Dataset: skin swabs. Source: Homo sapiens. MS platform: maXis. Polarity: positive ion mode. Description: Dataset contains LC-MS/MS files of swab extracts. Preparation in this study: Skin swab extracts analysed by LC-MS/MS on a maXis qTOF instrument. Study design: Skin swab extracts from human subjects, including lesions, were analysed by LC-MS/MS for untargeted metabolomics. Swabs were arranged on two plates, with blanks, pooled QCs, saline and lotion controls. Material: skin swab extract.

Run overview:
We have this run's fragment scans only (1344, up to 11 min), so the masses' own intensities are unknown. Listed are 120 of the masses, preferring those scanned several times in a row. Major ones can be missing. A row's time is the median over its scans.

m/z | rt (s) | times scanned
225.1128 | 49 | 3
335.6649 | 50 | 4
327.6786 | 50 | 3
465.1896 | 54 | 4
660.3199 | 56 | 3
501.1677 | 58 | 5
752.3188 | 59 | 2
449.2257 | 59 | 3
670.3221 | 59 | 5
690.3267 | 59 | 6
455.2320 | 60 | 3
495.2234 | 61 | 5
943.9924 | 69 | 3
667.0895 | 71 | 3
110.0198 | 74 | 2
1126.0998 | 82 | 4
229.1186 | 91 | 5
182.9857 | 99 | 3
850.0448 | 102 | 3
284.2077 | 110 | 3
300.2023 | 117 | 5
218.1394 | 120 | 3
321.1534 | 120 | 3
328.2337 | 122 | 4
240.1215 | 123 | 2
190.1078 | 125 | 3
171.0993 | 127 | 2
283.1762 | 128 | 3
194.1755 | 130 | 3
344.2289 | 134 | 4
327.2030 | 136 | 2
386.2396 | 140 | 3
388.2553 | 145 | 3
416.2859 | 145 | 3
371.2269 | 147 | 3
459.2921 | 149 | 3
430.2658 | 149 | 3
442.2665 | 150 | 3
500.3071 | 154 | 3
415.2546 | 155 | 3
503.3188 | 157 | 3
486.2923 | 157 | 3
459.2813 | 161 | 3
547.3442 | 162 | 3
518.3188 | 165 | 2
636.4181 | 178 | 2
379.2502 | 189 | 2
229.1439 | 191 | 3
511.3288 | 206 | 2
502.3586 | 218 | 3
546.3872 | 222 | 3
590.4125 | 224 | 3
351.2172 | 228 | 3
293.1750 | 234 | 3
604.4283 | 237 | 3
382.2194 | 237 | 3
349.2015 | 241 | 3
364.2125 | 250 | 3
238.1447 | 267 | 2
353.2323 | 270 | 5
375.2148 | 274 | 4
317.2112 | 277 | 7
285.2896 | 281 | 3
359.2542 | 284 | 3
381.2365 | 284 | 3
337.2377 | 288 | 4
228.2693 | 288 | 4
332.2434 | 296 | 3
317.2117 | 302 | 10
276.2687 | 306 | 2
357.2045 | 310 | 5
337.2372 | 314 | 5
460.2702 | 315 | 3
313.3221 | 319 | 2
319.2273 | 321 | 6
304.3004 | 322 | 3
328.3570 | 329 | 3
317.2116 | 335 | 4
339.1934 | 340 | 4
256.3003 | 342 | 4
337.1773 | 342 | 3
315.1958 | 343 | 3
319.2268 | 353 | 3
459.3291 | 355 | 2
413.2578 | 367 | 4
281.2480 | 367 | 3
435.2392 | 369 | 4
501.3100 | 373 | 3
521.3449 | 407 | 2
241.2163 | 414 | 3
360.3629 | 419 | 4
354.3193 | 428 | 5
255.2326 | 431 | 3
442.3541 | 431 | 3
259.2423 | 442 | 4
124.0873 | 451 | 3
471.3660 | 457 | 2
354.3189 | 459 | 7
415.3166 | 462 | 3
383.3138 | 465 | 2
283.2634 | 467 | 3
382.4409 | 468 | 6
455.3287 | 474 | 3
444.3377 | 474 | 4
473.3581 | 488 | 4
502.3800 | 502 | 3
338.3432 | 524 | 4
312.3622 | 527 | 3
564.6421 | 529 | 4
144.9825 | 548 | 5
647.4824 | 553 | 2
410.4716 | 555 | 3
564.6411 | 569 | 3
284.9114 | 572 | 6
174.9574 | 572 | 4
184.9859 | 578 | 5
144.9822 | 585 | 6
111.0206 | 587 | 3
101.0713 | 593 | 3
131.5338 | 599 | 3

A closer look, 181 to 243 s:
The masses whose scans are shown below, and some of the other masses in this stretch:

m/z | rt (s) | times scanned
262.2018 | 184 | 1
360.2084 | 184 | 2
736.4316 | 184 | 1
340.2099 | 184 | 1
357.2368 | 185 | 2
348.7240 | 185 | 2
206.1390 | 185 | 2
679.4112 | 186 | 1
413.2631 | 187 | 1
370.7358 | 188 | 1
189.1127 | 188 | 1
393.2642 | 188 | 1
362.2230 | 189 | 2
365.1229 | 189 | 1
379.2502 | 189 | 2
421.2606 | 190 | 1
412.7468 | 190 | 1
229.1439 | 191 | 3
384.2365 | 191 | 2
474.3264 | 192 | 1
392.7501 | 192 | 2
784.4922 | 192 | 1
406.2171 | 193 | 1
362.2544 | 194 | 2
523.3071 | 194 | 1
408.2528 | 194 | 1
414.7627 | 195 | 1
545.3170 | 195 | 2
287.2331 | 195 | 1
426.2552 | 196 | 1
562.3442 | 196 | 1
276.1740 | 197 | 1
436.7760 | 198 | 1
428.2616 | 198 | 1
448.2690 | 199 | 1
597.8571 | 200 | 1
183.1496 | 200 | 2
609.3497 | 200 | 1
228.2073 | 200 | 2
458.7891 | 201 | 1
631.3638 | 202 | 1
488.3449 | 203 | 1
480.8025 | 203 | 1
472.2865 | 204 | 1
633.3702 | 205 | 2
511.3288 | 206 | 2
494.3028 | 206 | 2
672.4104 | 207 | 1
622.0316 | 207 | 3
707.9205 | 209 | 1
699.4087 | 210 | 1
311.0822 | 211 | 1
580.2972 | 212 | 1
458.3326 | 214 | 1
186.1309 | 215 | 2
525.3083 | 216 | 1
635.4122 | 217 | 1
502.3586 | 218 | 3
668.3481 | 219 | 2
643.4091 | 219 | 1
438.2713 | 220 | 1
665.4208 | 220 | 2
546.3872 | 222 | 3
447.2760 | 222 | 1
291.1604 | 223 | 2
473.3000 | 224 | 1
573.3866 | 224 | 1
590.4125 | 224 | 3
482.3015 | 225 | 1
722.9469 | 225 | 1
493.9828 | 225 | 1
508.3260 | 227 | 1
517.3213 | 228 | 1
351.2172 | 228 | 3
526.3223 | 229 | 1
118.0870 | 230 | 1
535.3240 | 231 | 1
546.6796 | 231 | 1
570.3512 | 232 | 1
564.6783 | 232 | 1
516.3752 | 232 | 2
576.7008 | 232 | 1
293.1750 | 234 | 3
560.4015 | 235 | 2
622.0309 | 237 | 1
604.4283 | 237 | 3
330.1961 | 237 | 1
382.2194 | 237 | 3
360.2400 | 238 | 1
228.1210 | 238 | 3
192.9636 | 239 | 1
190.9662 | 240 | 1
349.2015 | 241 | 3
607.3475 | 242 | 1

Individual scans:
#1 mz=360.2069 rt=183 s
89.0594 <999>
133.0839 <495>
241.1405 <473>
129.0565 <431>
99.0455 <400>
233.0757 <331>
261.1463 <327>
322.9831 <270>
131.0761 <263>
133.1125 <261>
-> Low-mass fragments fit 99.0455 C5H7O2+, 89.0594 C4H9O2+. No formula scored well. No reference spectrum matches.

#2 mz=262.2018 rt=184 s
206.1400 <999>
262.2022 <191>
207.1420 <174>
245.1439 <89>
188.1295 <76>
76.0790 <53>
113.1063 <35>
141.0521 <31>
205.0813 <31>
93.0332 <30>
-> Mass differences fit C4H8 to 206.1400. Formula candidates: C13H28NO4+ 0.08. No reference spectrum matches.

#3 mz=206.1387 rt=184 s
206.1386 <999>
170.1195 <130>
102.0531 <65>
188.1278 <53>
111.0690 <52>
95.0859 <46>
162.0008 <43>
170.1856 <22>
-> Best ion formula, uncertain: C9H20NO4+. Estimated probability 0.78.
Assigned peaks: 95.0859: C7H11+; 102.0531: C4H8NO2+; 188.1278: C9H18NO3+ (H2O lost); 206.1386: C9H20NO4+ precursor

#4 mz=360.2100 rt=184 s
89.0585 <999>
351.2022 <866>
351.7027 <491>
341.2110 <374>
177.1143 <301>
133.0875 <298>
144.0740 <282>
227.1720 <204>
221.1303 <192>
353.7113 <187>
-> Low-mass fragments fit 89.0585 C4H9O2+. No formula scored well. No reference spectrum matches.

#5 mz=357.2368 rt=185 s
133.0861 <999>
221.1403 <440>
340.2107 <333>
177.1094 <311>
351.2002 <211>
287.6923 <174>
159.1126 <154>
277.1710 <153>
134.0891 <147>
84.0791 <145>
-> Mass differences fit NH3 to 340.2107. Low-mass fragments fit 84.0791 C5H10N+. No formula scored well. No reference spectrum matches.

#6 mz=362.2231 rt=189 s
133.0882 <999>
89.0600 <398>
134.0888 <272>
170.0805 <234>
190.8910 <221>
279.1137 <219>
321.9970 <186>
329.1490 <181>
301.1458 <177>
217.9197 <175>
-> Low-mass fragments fit 89.0600 C4H9O2+. No formula scored well. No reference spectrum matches.

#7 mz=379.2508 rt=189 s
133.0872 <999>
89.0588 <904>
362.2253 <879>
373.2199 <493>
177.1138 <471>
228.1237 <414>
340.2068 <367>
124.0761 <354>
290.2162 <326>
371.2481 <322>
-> Mass differences fit NH3 to 362.2253. Low-mass fragments fit 89.0588 C4H9O2+. No formula scored well. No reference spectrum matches.

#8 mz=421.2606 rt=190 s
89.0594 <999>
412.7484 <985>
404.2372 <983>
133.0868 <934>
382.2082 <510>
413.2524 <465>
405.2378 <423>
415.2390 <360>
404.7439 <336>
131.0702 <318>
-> Mass differences fit NH3 to 404.2372. Low-mass fragments fit 89.0594 C4H9O2+. No formula scored well. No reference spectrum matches.

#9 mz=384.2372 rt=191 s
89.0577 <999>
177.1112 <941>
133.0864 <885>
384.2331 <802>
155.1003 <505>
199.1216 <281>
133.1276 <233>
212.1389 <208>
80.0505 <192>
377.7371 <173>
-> Best ion formula, uncertain: C18H35NNaO6+. Another ion of the same compound would help confirm this. Estimated probability 0.66.
Assigned peaks: 80.0505: C5H6N+; 89.0577: C4H9O2+; 133.0864: C6H13O3+; 177.1112: C8H17O4+; 384.2331: C18H35NNaO6+ precursor

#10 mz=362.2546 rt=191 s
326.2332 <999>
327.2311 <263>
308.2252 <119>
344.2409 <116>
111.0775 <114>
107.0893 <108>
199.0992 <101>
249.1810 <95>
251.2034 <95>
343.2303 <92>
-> Ion C18H36NO6+, likely [M+H]+ of C18H35NO6; structure open. Estimated probability 0.92. Likely class: Carboxylic acids and derivatives. A better scan would help confirm this.
Candidates for C18H35NO6 [M+H]+, with the chance of each: O=C(O)CNC(=O)CCCCCCCC(O)C(O)CCCCCCO (in silico) (0.17); something else (0.83)
Assigned peaks: 308.2252: C18H30NO3+ (3 H2O lost); 326.2332: C18H32NO4+ (2 H2O lost); 344.2409: C18H34NO5+ (H2O lost)

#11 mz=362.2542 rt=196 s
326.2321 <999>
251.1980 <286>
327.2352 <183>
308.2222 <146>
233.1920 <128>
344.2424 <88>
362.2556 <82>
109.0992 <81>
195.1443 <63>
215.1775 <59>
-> Ion C18H36NO6+, likely [M+H]+ of C18H35NO6; structure open. Estimated probability 0.95.
Candidates for C18H35NO6 [M+H]+, with the chance of each: O=C(O)CNC(=O)CCCCCCCC(O)C(O)CCCCCCO (in silico) (0.17); something else (0.83)
Assigned peaks: 109.0992: C8H13+; 215.1775: C16H23+; 233.1920: C16H25O+; 251.1980: C16H27O2+; 308.2222: C18H30NO3+ (3 H2O lost); 326.2321: C18H32NO4+ (2 H2O lost); 344.2424: C18H34NO5+ (H2O lost); 362.2556: C18H36NO6+ precursor

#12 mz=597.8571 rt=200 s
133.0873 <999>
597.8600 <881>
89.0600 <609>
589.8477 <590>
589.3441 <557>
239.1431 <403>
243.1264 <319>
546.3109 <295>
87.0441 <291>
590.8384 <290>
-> Low-mass fragments fit 89.0600 C4H9O2+, 87.0441 C4H7O2+. No formula scored well. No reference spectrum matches.

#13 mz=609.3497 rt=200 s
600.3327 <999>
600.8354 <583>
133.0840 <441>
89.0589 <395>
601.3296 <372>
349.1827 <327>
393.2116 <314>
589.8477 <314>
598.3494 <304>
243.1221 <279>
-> Low-mass fragments fit 89.0589 C4H9O2+. No formula scored well. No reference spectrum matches.

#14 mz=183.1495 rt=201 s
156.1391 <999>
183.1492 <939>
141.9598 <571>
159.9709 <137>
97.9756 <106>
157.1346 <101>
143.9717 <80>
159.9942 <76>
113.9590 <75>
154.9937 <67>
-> Ion C10H19N2O+, likely [M+H]+ of C10H18N2O; structure open. A better scan would help confirm this. Estimated probability 0.91.
Assigned peaks: 156.1391: C9H18NO+ (HCN lost); 157.1346: C8H17N2O+ (C2H2 lost); 183.1492: C10H19N2O+ precursor

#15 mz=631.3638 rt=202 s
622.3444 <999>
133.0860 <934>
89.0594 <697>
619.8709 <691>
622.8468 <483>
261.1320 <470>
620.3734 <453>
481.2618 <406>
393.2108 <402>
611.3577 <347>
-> Mass differences fit HF to 611.3577. Low-mass fragments fit 89.0594 C4H9O2+. No formula scored well. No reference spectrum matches.

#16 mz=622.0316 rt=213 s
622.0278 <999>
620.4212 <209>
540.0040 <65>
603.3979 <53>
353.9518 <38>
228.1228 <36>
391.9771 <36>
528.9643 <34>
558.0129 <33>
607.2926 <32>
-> Mass differences fit CH2O2 + H2O to 558.0129. No formula scored well. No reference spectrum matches.

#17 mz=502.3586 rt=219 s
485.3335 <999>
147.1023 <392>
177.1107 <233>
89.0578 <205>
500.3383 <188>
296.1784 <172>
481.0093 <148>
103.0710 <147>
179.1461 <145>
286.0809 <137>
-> Mass differences fit NH3 to 485.3335. Low-mass fragments fit 89.0578 C4H9O2+. No formula scored well. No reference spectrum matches.

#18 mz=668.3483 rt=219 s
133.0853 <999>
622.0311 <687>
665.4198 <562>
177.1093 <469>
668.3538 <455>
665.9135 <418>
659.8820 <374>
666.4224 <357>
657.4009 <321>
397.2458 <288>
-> Best ion formula, uncertain: C30H54NO15+.

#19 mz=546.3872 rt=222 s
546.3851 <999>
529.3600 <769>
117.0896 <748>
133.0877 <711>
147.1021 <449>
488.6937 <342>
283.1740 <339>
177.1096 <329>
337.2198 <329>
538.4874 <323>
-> Mass differences fit NH3 to 529.3600. No formula scored well. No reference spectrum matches.

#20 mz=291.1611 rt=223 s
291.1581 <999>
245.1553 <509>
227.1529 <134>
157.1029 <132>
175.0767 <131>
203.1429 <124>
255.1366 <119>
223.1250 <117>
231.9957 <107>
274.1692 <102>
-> The ion is C17H23O4+. A better scan would help confirm this.

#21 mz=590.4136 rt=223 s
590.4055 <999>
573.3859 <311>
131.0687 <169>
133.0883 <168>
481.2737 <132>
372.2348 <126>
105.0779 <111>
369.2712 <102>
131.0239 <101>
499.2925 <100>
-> Mass differences fit NH3 to 573.3859. Formula candidates: C33H56N3O6+ 0.23. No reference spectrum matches.

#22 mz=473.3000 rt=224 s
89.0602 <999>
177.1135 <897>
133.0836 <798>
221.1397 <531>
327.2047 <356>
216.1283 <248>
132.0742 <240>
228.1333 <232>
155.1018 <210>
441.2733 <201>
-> Mass differences fit CH4O to 441.2733. Low-mass fragments fit 89.0602 C4H9O2+. No formula scored well. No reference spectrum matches.

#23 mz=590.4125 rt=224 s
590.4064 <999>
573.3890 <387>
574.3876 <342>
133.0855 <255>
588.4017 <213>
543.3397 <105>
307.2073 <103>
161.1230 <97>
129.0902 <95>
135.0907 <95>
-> Mass differences fit NH3 to 573.3890. Formula candidates: C33H56N3O6+ 0.39. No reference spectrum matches.

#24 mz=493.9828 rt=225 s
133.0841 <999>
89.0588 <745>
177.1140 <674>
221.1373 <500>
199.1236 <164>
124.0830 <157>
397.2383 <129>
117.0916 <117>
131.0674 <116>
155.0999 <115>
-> Low-mass fragments fit 89.0588 C4H9O2+. No formula scored well. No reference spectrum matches.

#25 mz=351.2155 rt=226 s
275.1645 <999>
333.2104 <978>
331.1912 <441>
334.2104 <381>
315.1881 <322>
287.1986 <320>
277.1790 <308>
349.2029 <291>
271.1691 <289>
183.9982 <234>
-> The ion is C20H31O5+.

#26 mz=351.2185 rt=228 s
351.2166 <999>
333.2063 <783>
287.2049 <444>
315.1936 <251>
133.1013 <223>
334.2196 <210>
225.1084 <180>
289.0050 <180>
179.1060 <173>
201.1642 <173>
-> Ion C20H31O5+, likely [M+H]+ of C20H30O5; structure open.

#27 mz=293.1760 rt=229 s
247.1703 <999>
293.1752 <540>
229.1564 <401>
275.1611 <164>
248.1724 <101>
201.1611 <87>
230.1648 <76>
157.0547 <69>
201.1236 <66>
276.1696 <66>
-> Ion C17H25O4+, likely [M+H]+ of C17H24O4; structure open. Estimated probability 0.79.
Assigned peaks: 201.1611: C15H21+ (C2H4O4 lost); 229.1564: C16H21O+ (CH2O2 + H2O lost); 247.1703: C16H23O2+ (CH2O2 lost); 275.1611: C17H23O3+ (H2O lost); 293.1752: C17H25O4+ precursor

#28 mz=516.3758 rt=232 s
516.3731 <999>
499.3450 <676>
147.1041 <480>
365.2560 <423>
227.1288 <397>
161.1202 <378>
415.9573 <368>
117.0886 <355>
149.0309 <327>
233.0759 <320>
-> Mass differences fit NH3 to 499.3450. No formula scored well. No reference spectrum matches.

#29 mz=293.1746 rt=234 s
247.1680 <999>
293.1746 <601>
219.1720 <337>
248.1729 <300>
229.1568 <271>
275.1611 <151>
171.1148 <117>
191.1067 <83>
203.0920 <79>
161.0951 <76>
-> Ion C17H25O4+, likely [M+H]+ of C17H24O4; structure open. Estimated probability 0.81.
Assigned peaks: 161.0951: C11H13O+; 171.1148: C13H15+; 191.1067: C12H15O2+; 219.1720: C15H23O+ (C2H2O3 lost); 229.1568: C16H21O+ (CH2O2 + H2O lost); 247.1680: C16H23O2+ (CH2O2 lost); 275.1611: C17H23O3+ (H2O lost); 293.1746: C17H25O4+ precursor

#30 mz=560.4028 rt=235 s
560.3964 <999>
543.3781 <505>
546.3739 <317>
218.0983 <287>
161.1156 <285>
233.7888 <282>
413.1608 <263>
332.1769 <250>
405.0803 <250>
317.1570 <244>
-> Mass differences fit NH3 to 543.3781. No formula scored well. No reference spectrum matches.

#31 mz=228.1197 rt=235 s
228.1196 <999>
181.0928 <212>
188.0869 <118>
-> The ion is C9H19NNaO4+. Another ion of the same compound would help confirm this.

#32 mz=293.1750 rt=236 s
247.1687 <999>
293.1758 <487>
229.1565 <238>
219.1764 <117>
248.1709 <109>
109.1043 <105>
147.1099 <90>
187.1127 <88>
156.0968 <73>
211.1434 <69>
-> Ion C17H25O4+, likely [M+H]+ of C17H24O4; structure open. Estimated probability 0.77.
Assigned peaks: 187.1127: C13H15O+; 219.1764: C15H23O+ (C2H2O3 lost); 229.1565: C16H21O+ (CH2O2 + H2O lost); 247.1687: C16H23O2+ (CH2O2 lost); 293.1758: C17H25O4+ precursor

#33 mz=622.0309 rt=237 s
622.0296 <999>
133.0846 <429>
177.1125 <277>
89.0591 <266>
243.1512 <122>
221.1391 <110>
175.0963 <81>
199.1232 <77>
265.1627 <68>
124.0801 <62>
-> Low-mass fragments fit 89.0591 C4H9O2+. No formula scored well. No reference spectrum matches.

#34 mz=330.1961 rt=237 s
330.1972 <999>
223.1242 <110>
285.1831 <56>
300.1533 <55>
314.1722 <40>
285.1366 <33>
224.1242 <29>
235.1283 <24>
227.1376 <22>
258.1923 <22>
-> [M+H]+ of C22H23N3; best candidate, uncertain: new fuchsin free base, CC1=CC(=C(c2ccc(N)c(C)c2)c2ccc(N)c(C)c2)C=CC1=N.

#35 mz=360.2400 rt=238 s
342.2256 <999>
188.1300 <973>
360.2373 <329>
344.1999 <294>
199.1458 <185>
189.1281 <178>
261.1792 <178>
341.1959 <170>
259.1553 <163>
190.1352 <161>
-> Formula candidates: C18H34NO6+ 0.74. If right, neutral C18H33NO6, [M+H]+. If C18H34NO6+: peaks explained: 342.2256 C18H32NO5+, 259.1553 C13H23O5+, 199.1458 C15H19+, 189.1281 C13H17O+, 188.1300 C9H18NO3+. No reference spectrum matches.

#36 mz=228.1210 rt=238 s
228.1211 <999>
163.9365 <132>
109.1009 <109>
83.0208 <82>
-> Best ion formula, uncertain: C9H19NNaO4+. Another ion of the same compound would help confirm this.

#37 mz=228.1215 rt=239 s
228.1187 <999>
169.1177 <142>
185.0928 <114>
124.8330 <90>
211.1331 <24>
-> The ion is C9H19NNaO4+. Another ion of the same compound would help confirm this.

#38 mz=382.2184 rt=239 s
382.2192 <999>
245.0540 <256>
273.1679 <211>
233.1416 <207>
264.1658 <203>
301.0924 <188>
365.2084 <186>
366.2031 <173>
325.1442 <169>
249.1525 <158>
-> No formula scored well. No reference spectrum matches.

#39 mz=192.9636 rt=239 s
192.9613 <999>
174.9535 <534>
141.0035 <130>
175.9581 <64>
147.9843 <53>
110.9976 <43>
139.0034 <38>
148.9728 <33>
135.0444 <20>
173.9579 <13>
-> Mass differences fit H2O to 174.9535. Formula candidates: C5H5O4S2+ 0.25. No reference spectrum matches.

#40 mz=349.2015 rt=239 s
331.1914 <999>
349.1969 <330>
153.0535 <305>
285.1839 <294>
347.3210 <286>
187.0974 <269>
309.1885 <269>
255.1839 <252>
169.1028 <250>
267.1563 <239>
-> The ion is C20H29O5+. Estimated probability 0.95.
Assigned peaks: 153.0535: C8H9O3+; 169.1028: C13H13+; 187.0974: C9H15O4+; 267.1563: C15H23O4+ (C5H6O lost); 285.1839: C19H25O2+ (CH2O2 + H2O lost); 331.1914: C20H27O4+ (H2O lost); 349.1969: C20H29O5+ precursor

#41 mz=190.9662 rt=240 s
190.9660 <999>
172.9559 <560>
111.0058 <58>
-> Ion C7H5Cl2O2+, likely [M+H]+ of C7H4Cl2O2; structure open. A better scan would help confirm this. Estimated probability 0.93.
Candidates for C7H4Cl2O2 [M+H]+, with the chance of each: 2,4-Dichlorobenzoic acid, O=C(O)c1ccc(Cl)cc1Cl (0.28); 2,6-dichlorobenzoic acid, O=C(O)c1c(Cl)cccc1Cl (0.11); 2,5-dichlorobenzoic acid, O=C(O)c1cc(Cl)ccc1Cl (0.05); something else (0.56)
Assigned peaks: 172.9559: C7H3Cl2O+ (H2O lost); 190.9660: C7H5Cl2O2+ precursor

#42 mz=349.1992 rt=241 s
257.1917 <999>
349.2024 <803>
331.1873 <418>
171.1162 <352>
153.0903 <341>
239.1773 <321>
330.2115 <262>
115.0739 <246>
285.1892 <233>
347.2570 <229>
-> Ion C20H29O5+, likely [M+H]+ of C20H28O5; structure open.

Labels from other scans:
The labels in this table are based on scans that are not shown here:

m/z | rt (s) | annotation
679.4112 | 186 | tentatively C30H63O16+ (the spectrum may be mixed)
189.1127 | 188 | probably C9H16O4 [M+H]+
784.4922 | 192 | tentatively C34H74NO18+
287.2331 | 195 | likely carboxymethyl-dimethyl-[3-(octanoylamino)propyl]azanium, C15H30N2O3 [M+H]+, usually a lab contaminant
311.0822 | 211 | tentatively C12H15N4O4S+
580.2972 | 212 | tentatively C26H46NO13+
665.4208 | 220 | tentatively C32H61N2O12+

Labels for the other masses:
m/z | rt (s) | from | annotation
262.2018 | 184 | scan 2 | no label
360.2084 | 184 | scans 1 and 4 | no label
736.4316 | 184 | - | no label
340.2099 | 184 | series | probably a PEG-type polymer or detergent, in a series with steps of C2H4O
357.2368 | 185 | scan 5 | no label
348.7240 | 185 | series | probably a PEG-type polymer or detergent, in a series with steps of C2H4O
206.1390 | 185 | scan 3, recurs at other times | tentatively C9H20NO4+ (perhaps background, or a peak's tail)
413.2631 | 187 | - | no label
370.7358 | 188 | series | probably a PEG-type polymer or detergent, in a series with steps of C2H4O
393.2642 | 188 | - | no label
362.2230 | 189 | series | probably a PEG-type polymer or detergent, in a series with steps of C2H4O
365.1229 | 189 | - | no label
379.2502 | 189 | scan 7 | no label
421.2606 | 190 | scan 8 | no label
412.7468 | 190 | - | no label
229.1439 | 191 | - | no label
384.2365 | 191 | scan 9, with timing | probably [M+Na]+ of the molecule that gives 362.2544 (C18H35NO6)
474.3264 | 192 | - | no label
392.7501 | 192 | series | probably a PEG-type polymer or detergent, in a series with steps of C2H4O
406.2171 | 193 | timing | probably [M+2Na-H]+ of the molecule that gives 362.2544 (C18H35NO6)
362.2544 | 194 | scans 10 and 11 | probably C18H35NO6 [M+H]+
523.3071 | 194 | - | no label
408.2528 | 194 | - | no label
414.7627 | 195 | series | probably a PEG-type polymer or detergent, in a series with steps of C2H4O
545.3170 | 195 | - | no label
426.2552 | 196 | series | probably a PEG-type polymer or detergent, in a series with steps of C2H4O
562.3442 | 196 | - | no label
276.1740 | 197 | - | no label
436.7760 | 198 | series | probably a PEG-type polymer or detergent, in a series with steps of C2H4O
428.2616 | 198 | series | probably a PEG-type polymer or detergent, in a series with steps of C2H4O
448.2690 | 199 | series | probably a PEG-type polymer or detergent, in a series with steps of C2H4O
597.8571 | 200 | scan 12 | no label
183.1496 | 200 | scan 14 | probably C10H18N2O [M+H]+
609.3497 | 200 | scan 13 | no label
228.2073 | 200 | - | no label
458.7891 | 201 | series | probably a PEG-type polymer or detergent, in a series with steps of C2H4O
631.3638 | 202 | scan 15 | no label
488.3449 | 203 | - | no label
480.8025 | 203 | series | probably a PEG-type polymer or detergent, in a series with steps of C2H4O
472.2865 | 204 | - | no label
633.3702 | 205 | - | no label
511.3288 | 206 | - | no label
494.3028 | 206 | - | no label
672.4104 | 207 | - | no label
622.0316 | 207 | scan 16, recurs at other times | no label (perhaps background, or a peak's tail)
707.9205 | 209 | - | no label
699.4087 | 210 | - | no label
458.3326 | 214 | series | probably a PEG-type polymer or detergent, in a series with steps of C2H4O
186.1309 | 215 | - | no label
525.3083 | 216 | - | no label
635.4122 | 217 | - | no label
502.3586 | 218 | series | probably a PEG-type polymer or detergent, in a series with steps of C2H4O
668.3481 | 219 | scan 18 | tentatively C30H54NO15+
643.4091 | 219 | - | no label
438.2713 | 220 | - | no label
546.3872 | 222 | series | probably a PEG-type polymer or detergent, in a series with steps of C2H4O
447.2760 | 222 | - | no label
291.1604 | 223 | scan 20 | probably C17H23O4+
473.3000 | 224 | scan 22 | no label
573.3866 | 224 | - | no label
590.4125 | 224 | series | probably a PEG-type polymer or detergent, in a series with steps of C2H4O
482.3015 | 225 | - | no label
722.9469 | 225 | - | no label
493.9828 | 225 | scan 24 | no label
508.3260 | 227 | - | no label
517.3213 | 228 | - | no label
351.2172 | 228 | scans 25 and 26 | probably C20H30O5 [M+H]+
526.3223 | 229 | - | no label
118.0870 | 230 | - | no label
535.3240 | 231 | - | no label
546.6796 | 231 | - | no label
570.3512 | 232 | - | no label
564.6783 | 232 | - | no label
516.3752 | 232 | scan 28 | no label
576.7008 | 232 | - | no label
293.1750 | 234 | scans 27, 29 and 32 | probably C17H24O4 [M+H]+
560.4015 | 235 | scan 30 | no label
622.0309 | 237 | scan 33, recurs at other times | no label (perhaps background, or a peak's tail)
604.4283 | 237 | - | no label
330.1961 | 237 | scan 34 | tentatively new fuchsin free base, C22H23N3 [M+H]+, usually a lab contaminant
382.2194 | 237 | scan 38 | no label
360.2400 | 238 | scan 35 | no label
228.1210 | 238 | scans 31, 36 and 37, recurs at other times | probably C9H19NNaO4+ (perhaps background, or a peak's tail)
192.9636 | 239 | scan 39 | no label
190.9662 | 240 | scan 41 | probably C7H4Cl2O2 [M+H]+
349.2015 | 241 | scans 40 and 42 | probably C20H28O5 [M+H]+
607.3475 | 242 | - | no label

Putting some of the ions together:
- At 194 s, 3 masses probably come from one molecule, C18H35NO6: 362.2544 [M+H]+, 384.2365 [M+Na]+ and 406.2171 [M+2Na-H]+.